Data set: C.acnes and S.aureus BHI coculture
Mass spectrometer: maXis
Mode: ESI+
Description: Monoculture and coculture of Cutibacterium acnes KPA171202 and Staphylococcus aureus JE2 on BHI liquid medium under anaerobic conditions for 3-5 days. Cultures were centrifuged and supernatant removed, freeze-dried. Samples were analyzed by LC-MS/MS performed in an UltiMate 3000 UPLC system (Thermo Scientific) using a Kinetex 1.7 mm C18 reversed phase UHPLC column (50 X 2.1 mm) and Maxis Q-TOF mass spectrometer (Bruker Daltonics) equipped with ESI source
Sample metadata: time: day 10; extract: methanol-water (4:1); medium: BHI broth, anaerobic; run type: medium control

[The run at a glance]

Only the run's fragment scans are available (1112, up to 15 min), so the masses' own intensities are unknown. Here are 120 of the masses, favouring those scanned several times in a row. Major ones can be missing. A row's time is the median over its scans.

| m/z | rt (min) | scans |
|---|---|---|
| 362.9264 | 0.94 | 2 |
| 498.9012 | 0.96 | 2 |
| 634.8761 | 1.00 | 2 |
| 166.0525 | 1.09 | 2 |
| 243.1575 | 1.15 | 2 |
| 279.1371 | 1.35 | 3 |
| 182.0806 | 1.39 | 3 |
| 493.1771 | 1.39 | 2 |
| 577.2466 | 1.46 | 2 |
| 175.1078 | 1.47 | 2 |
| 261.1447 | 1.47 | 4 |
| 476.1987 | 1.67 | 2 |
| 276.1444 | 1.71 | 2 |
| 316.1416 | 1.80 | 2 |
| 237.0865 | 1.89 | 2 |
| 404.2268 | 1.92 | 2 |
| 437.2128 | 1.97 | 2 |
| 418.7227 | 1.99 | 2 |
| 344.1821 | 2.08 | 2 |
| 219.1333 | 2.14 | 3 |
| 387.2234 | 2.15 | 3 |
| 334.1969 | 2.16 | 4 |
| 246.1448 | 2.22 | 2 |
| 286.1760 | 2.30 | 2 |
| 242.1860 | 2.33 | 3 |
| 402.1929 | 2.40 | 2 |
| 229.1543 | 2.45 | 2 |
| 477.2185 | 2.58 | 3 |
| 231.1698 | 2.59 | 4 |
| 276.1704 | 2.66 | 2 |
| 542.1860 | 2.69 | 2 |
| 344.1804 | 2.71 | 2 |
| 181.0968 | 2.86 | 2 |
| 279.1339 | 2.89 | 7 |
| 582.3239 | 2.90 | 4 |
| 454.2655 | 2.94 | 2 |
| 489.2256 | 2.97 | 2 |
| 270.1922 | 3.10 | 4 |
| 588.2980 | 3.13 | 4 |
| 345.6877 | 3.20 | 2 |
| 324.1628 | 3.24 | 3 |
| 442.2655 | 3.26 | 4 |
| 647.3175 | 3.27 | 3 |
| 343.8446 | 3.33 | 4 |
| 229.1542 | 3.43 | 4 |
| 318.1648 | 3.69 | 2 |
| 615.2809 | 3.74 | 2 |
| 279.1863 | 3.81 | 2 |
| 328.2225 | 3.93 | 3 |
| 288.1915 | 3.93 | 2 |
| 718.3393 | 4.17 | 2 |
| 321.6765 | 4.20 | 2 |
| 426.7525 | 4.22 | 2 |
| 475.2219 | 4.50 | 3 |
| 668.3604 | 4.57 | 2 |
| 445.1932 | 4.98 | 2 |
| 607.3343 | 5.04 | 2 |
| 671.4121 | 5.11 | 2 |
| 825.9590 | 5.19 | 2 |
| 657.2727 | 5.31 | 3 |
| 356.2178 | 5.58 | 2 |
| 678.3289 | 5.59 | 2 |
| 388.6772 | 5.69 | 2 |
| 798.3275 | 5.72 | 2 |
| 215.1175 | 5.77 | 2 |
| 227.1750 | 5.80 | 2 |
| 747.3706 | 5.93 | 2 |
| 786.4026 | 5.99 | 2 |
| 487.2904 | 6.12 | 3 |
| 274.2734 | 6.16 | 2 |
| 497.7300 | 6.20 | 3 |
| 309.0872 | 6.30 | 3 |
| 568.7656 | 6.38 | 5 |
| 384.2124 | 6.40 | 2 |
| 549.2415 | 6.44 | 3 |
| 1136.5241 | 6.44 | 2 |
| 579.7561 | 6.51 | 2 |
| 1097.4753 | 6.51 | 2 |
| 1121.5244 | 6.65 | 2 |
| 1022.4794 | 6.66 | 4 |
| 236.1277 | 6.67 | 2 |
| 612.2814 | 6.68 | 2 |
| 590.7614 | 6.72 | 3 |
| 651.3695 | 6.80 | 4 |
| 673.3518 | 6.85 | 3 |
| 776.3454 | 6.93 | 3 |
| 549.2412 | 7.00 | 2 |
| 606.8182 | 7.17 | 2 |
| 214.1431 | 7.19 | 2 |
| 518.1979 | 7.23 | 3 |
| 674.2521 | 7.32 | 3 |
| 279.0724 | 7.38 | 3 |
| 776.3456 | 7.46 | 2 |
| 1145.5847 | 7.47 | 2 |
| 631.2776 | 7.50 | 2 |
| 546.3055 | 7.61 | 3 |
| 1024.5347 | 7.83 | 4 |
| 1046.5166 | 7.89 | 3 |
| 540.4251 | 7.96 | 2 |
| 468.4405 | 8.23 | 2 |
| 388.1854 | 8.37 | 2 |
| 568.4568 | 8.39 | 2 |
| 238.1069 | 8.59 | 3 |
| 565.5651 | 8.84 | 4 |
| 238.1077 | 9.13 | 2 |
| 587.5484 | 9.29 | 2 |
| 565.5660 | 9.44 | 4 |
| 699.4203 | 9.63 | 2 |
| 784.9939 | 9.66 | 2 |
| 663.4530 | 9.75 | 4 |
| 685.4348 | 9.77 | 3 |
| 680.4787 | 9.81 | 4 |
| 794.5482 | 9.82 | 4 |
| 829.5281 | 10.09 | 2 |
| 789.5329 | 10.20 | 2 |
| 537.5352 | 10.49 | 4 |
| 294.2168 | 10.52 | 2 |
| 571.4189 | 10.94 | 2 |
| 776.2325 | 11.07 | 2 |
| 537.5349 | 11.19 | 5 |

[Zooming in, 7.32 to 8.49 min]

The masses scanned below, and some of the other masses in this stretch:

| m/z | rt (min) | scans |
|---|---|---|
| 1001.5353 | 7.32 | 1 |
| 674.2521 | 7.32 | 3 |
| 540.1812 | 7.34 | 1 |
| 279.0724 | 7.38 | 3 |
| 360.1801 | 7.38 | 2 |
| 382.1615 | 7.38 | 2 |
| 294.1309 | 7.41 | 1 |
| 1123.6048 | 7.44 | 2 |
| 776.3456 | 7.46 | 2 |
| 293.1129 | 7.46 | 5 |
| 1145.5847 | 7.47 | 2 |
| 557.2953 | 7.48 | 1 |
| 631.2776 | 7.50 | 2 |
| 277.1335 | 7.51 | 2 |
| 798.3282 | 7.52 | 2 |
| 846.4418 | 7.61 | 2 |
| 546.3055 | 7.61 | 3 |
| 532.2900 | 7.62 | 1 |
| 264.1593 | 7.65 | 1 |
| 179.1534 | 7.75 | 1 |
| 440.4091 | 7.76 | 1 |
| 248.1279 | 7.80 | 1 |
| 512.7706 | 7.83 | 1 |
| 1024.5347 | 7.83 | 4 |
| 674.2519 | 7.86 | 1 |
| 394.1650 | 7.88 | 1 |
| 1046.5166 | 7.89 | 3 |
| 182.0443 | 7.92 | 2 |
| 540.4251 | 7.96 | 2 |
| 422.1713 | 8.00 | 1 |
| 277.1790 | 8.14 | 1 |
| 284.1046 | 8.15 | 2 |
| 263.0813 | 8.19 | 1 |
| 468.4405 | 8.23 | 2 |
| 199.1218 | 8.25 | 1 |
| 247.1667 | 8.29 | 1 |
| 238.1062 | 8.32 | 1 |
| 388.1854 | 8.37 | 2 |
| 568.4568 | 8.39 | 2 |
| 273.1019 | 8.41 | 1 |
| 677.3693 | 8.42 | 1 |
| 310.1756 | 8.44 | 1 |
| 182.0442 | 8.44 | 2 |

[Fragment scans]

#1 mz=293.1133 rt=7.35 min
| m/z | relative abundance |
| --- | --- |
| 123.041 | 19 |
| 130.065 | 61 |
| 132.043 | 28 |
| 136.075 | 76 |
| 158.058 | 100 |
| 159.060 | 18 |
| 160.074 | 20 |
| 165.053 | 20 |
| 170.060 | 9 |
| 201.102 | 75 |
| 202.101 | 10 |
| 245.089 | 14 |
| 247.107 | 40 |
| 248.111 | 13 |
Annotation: Best ion formula, uncertain: C14H17N2O5+.
Peak assignments: 130.065 = C9H8N+; 132.043 = C8H6NO+; 136.075 = C8H10NO+; 160.074 = C10H10NO+; 165.053 = C9H9O3+; 170.060 = C11H8NO+; 201.102 = C12H13N2O+; 247.107 = C13H15N2O3+
Chance of each structure for C14H18N2O6 [M+H-H2O]+: Glutamyltyrosine, NC(CCC(=O)NC(Cc1ccc(O)cc1)C(=O)O)C(=O)O (0.11); something else (0.89)

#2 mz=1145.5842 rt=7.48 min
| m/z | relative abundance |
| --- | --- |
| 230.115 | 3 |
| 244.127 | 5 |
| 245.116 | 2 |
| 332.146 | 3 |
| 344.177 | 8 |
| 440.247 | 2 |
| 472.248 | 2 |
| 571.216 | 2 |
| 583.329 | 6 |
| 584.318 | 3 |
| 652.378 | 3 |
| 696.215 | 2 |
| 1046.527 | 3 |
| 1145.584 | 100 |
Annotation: No annotation.

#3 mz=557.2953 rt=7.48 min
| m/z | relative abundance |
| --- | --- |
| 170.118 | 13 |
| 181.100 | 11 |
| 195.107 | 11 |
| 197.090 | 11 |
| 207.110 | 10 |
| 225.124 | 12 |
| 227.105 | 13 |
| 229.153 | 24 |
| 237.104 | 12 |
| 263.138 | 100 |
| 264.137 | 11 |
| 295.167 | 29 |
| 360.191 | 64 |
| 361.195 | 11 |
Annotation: No confident match or formula.

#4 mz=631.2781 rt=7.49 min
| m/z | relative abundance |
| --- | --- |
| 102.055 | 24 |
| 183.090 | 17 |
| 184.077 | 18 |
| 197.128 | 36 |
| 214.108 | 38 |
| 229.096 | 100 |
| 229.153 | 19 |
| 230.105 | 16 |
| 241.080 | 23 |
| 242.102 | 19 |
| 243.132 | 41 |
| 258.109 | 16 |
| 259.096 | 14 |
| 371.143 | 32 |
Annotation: By mass alone: 102.055 C4H8NO2+.

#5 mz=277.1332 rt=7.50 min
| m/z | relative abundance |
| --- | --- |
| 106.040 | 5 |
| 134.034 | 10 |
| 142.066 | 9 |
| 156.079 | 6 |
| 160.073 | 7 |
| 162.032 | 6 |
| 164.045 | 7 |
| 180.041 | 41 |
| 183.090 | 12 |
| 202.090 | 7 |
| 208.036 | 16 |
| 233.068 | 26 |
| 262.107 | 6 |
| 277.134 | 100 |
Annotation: Best ion formula, uncertain: C18H17N2O+. A better scan would help confirm this.

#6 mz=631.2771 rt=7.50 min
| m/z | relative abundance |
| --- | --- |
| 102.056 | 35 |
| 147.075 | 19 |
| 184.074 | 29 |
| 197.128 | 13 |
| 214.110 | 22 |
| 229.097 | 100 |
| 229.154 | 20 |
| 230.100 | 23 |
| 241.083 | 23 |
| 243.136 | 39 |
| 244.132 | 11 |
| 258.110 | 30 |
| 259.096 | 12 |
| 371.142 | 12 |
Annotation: By mass alone: 147.075 C5H11N2O3+.

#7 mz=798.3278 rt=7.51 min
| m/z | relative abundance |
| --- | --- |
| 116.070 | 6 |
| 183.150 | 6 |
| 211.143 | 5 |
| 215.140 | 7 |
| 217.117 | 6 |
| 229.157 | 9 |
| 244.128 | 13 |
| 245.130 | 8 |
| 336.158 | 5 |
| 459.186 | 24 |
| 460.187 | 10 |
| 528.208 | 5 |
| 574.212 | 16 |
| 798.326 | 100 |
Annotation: C35H49N7NaO13+; most likely C35H49N7O13 as [M+Na]+. No structure assigned. Another ion of the same compound would help confirm this.
Peak assignments: 116.070 = C5H10NO2+; 211.143 = C11H19N2O2+; 229.157 = C16H21O+; 798.326 = precursor

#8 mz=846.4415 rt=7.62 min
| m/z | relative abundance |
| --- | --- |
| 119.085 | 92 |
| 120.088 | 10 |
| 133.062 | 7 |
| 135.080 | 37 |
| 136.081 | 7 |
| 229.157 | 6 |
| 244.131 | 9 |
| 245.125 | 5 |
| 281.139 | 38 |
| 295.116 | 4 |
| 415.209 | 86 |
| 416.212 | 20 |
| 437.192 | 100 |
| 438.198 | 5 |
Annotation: By mass alone: 135.080 C9H11O+, 119.085 C9H11+.

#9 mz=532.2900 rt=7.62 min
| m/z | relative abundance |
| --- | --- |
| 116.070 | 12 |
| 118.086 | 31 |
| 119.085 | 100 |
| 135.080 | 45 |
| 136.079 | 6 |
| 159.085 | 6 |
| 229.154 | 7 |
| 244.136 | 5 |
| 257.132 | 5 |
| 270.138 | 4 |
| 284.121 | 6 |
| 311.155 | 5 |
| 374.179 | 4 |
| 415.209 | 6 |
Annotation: By mass alone: 135.080 C9H11O+, 119.085 C9H11+, 118.086 C5H12NO2+, 116.070 C5H10NO2+.

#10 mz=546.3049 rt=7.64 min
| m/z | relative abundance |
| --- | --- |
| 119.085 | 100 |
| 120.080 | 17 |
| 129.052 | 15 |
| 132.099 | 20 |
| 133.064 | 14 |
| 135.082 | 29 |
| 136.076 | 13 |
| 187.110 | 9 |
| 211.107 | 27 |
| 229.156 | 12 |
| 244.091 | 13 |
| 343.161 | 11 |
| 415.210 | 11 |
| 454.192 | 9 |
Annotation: By mass alone: 136.076 C8H10NO+, 120.080 C8H10N+, 119.085 C9H11+.

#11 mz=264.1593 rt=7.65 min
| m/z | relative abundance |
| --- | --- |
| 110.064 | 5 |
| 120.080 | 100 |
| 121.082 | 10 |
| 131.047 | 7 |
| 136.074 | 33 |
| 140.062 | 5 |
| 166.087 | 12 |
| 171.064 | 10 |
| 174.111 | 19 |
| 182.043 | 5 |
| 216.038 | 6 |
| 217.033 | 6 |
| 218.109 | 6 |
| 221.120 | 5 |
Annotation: Tentatively Phe-C6:0, CCCCCC(=O)NC(Cc1ccccc1)C(=O)O or a related isomer (C15H21NO3, [M+H]+). Likely class: Carboxylic acids and derivatives.
Peak assignments: 120.080 = C8H10N+; 136.074 = C8H10NO+; 174.111 = C8H16NO3+
Chance of each structure for C15H21NO3 [M+H]+: Phe-C6:0, CCCCCC(=O)NC(Cc1ccccc1)C(=O)O (0.21); 2-(4-methylpentanoylamino)-3-phenylpropanoic acid, CC(C)CCC(=O)NC(Cc1ccccc1)C(=O)O (0.18); something else (0.61)

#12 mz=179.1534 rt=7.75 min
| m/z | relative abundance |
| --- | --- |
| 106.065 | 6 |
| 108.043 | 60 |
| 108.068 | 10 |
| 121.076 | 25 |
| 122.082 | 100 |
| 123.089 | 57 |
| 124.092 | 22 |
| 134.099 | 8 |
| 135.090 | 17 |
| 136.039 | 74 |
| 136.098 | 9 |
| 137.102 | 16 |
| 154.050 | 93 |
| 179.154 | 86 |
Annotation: Best ion formula, uncertain: C11H19N2+. This spectrum alone may not be enough to confirm it. Some main peaks are unassigned, so the spectrum may be mixed.

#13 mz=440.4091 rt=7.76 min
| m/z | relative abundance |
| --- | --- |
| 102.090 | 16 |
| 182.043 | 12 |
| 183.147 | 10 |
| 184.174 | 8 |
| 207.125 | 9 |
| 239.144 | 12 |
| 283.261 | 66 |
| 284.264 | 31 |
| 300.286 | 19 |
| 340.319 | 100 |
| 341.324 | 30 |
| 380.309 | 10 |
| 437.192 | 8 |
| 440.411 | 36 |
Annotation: Best ion formula, uncertain: C27H54NO3+.
Peak assignments: 102.090 = C5H12NO+; 283.261 = C18H35O2+; 340.319 = C21H42NO2+; 440.411 = precursor

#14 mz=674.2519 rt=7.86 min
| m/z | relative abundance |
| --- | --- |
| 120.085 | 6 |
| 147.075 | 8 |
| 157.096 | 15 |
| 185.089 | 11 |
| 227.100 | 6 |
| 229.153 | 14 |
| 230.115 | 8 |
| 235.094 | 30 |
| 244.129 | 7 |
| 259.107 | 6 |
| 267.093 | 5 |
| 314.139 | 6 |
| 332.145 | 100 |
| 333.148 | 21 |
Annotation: By mass alone: 157.096 C7H13N2O2+, 147.075 C5H11N2O3+.

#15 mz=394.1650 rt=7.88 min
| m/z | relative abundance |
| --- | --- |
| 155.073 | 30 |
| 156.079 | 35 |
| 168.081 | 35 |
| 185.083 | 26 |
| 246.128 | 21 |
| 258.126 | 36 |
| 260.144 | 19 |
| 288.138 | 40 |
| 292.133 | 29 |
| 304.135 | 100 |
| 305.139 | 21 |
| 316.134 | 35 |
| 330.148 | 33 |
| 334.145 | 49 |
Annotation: Mass differences fit CH2O2 + H2O to 330.148.

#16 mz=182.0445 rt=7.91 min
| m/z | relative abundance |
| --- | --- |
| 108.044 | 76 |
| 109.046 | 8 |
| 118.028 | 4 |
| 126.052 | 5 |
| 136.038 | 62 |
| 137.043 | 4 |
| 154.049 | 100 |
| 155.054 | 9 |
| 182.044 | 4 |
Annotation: C8H8NO4+; most likely C8H7NO4 as [M+H]+. No structure assigned.
Peak assignments: 108.044 = C6H6NO+; 118.028 = C7H4NO+; 136.038 = C7H6NO2+; 154.049 = C7H8NO3+; 182.044 = precursor

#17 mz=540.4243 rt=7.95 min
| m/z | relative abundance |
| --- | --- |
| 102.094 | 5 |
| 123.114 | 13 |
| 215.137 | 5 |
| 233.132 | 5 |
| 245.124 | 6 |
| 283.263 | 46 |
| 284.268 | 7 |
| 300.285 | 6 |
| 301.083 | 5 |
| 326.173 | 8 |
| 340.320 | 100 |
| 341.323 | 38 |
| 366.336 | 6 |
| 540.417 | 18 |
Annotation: C31H58NO6+; most likely C31H57NO6 as [M+H]+. No structure assigned.
Peak assignments: 233.132 = C18H17+; 283.263 = C18H35O2+; 340.320 = C21H42NO2+; 366.336 = C23H44NO2+; 540.417 = precursor
Chance of each structure for C31H57NO6 [M+H]+: CCCCCCCCCCCCCCCC(=O)OCCN1C(C)(C)CC(OC(=O)CCC(=O)O)CC1(C)C (in silico) (0.23); something else (0.77)

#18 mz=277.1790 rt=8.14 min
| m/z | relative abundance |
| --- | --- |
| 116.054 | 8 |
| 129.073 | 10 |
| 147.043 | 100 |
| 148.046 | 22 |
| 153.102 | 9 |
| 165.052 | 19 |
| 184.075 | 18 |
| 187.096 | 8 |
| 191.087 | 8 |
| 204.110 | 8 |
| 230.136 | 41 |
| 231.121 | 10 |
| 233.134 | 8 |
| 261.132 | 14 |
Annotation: C17H25O3+; most likely C17H24O3 as [M+H]+. No structure assigned. Some main peaks are unassigned, so the spectrum may be mixed.

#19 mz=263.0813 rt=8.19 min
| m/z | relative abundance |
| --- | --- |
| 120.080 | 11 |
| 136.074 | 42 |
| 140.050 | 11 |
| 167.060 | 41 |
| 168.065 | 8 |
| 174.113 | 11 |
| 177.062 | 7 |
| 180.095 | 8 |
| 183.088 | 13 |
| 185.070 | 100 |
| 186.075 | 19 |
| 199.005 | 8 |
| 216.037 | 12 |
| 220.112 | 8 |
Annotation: Formula candidates: C16H11N2O2+, score 0.30.

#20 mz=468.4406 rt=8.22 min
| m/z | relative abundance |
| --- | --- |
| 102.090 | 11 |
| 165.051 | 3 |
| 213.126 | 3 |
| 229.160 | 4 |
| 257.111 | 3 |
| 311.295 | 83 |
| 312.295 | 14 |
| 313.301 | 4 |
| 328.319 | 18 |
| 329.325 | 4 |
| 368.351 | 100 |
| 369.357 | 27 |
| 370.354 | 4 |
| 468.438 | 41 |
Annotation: Composition C29H58NO3+; not identified further. A better scan would help confirm this.

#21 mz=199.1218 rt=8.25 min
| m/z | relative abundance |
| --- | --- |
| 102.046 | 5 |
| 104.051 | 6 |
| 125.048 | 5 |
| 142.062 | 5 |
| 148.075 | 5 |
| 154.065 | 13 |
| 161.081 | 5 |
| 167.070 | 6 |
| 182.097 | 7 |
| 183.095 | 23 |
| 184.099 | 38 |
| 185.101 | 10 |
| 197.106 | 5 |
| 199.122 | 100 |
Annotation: Composition C13H15N2+; not identified further. A better scan would help confirm this.

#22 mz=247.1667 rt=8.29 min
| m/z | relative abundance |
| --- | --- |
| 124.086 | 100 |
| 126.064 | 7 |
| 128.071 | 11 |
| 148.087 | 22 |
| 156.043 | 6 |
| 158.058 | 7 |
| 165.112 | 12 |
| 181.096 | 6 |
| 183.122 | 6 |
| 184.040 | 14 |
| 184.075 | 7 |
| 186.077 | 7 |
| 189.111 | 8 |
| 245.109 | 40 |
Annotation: Best ion formula, uncertain: C12H19N6+. A better scan would help confirm this.
Peak assignments: 124.086 = C6H10N3+; 165.112 = C8H13N4+

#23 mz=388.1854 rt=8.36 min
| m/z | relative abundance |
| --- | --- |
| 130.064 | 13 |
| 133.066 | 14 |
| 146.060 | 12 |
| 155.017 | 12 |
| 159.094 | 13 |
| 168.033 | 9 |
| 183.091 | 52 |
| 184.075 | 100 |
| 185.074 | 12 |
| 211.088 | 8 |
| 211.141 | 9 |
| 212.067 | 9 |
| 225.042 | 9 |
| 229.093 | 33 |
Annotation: By mass alone: 130.064 C9H8N+.

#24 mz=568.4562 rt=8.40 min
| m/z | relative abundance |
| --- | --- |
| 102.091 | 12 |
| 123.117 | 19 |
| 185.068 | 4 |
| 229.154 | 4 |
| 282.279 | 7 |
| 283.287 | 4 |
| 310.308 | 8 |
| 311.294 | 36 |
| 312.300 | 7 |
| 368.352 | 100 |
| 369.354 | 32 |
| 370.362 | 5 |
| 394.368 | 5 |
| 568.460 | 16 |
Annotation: C33H62NO6+; most likely C33H61NO6 as [M+H]+. No structure assigned.

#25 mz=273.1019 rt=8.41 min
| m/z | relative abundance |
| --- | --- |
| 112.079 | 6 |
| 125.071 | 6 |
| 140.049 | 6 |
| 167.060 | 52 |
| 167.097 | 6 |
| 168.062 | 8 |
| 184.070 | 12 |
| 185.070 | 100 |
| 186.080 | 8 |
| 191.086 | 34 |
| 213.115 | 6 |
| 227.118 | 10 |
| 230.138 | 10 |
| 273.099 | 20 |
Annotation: Best ion formula, uncertain: C18H13N2O+.
Peak assignments: 140.049 = C10H6N+; 167.060 = C11H7N2+; 185.070 = C11H9N2O+; 273.099 = precursor
Chance of each structure for C18H12N2O [M+H]+: phenyl(9H-pyrido[3,4-b]indol-1-yl)methanone, O=C(c1ccccc1)c1nccc2c1[nH]c1ccccc12 (0.20); phenyl(9H-pyrido[3,4-b]indol-3-yl)methanone, O=C(c1ccccc1)c1cc2c(cn1)[nH]c1ccccc12 (0.04); something else (0.76)

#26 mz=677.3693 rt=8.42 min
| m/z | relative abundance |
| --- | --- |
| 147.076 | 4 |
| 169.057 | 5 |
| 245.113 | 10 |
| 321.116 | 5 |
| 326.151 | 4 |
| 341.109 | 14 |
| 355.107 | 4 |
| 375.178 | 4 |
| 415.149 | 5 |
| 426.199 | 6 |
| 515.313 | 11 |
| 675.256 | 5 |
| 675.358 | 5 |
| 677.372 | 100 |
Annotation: Mass differences fit C6H10O5 to 515.313. By mass alone: 147.076 C5H11N2O3+.

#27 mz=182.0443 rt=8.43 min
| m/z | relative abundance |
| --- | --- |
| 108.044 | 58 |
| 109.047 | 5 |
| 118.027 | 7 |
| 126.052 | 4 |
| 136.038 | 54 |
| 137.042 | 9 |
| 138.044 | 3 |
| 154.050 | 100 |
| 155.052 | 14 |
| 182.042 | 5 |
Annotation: C8H8NO4+; most likely C8H7NO4 as [M+H]+. No structure assigned.
Peak assignments: 108.044 = C6H6NO+; 136.038 = C7H6NO2+; 154.050 = C7H8NO3+; 182.042 = precursor

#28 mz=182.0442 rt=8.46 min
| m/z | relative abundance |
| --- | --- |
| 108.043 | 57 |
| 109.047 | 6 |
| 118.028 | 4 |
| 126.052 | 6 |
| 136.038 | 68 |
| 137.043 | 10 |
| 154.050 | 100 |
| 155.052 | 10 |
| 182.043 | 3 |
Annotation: C8H8NO4+; most likely C8H7NO4 as [M+H]+. No structure assigned.
Peak assignments: 108.043 = C6H6NO+; 118.028 = C7H4NO+; 136.038 = C7H6NO2+; 154.050 = C7H8NO3+; 182.043 = precursor

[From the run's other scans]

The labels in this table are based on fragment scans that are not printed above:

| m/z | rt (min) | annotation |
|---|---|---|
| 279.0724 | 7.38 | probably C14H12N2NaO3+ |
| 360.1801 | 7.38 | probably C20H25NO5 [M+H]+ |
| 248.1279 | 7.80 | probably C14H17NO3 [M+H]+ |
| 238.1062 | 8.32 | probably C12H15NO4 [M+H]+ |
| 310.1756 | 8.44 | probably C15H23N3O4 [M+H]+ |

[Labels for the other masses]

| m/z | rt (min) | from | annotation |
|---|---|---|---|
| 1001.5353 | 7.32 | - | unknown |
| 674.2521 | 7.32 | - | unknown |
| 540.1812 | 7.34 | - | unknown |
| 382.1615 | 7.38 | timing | probably [M+Na]+ of the molecule that gives 360.1801 (C20H25NO5) |
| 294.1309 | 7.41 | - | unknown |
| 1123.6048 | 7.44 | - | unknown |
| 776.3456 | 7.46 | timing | probably [M+H]+ of the molecule that gives 798.3282 (C35H49N7O13) |
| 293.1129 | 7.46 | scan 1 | tentatively C14H17N2O5+ |
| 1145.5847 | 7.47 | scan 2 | unknown |
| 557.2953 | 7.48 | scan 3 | unknown |
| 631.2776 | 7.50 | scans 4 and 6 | unknown |
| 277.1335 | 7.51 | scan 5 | tentatively C18H17N2O+ |
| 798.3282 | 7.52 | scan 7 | probably C35H49N7O13 [M+Na]+ |
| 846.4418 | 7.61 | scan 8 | unknown |
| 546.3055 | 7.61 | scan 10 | unknown |
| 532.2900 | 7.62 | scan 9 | unknown |
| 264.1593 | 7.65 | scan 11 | tentatively Phe-C6:0 or an isomer, C15H21NO3 [M+H]+ |
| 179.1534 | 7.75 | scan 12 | tentatively C11H19N2+ (the spectrum may be mixed) |
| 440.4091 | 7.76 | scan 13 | tentatively C27H54NO3+ |
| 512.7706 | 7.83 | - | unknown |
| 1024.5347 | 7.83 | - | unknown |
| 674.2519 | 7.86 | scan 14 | unknown |
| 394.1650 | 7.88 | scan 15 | unknown |
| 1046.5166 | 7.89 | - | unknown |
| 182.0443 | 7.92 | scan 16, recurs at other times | probably C8H7NO4 [M+H]+ (perhaps background, or a peak's tail) |
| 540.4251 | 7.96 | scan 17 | probably C31H57NO6 [M+H]+ |
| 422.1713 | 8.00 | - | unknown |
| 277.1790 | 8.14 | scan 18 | probably C17H24O3 [M+H]+ (the spectrum may be mixed) |
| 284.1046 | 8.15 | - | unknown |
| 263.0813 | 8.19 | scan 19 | unknown |
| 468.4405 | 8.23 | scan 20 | probably C29H58NO3+ |
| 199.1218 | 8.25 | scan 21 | probably C13H15N2+ |
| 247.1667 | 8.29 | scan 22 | tentatively C12H19N6+ |
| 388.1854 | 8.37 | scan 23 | unknown |
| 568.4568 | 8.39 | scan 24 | probably C33H61NO6 [M+H]+ |
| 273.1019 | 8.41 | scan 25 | tentatively C18H13N2O+ |
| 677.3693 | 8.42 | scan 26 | unknown |
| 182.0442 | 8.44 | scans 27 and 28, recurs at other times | probably C8H7NO4 [M+H]+ (perhaps background, or a peak's tail) |

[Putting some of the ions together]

- At 7.38 min, 2 masses probably come from one molecule, C20H25NO5: 360.1801 [M+H]+ and 382.1615 [M+Na]+.
- At 7.52 min, 2 masses probably come from one molecule, C35H49N7O13: 798.3282 [M+Na]+ and 776.3456 [M+H]+.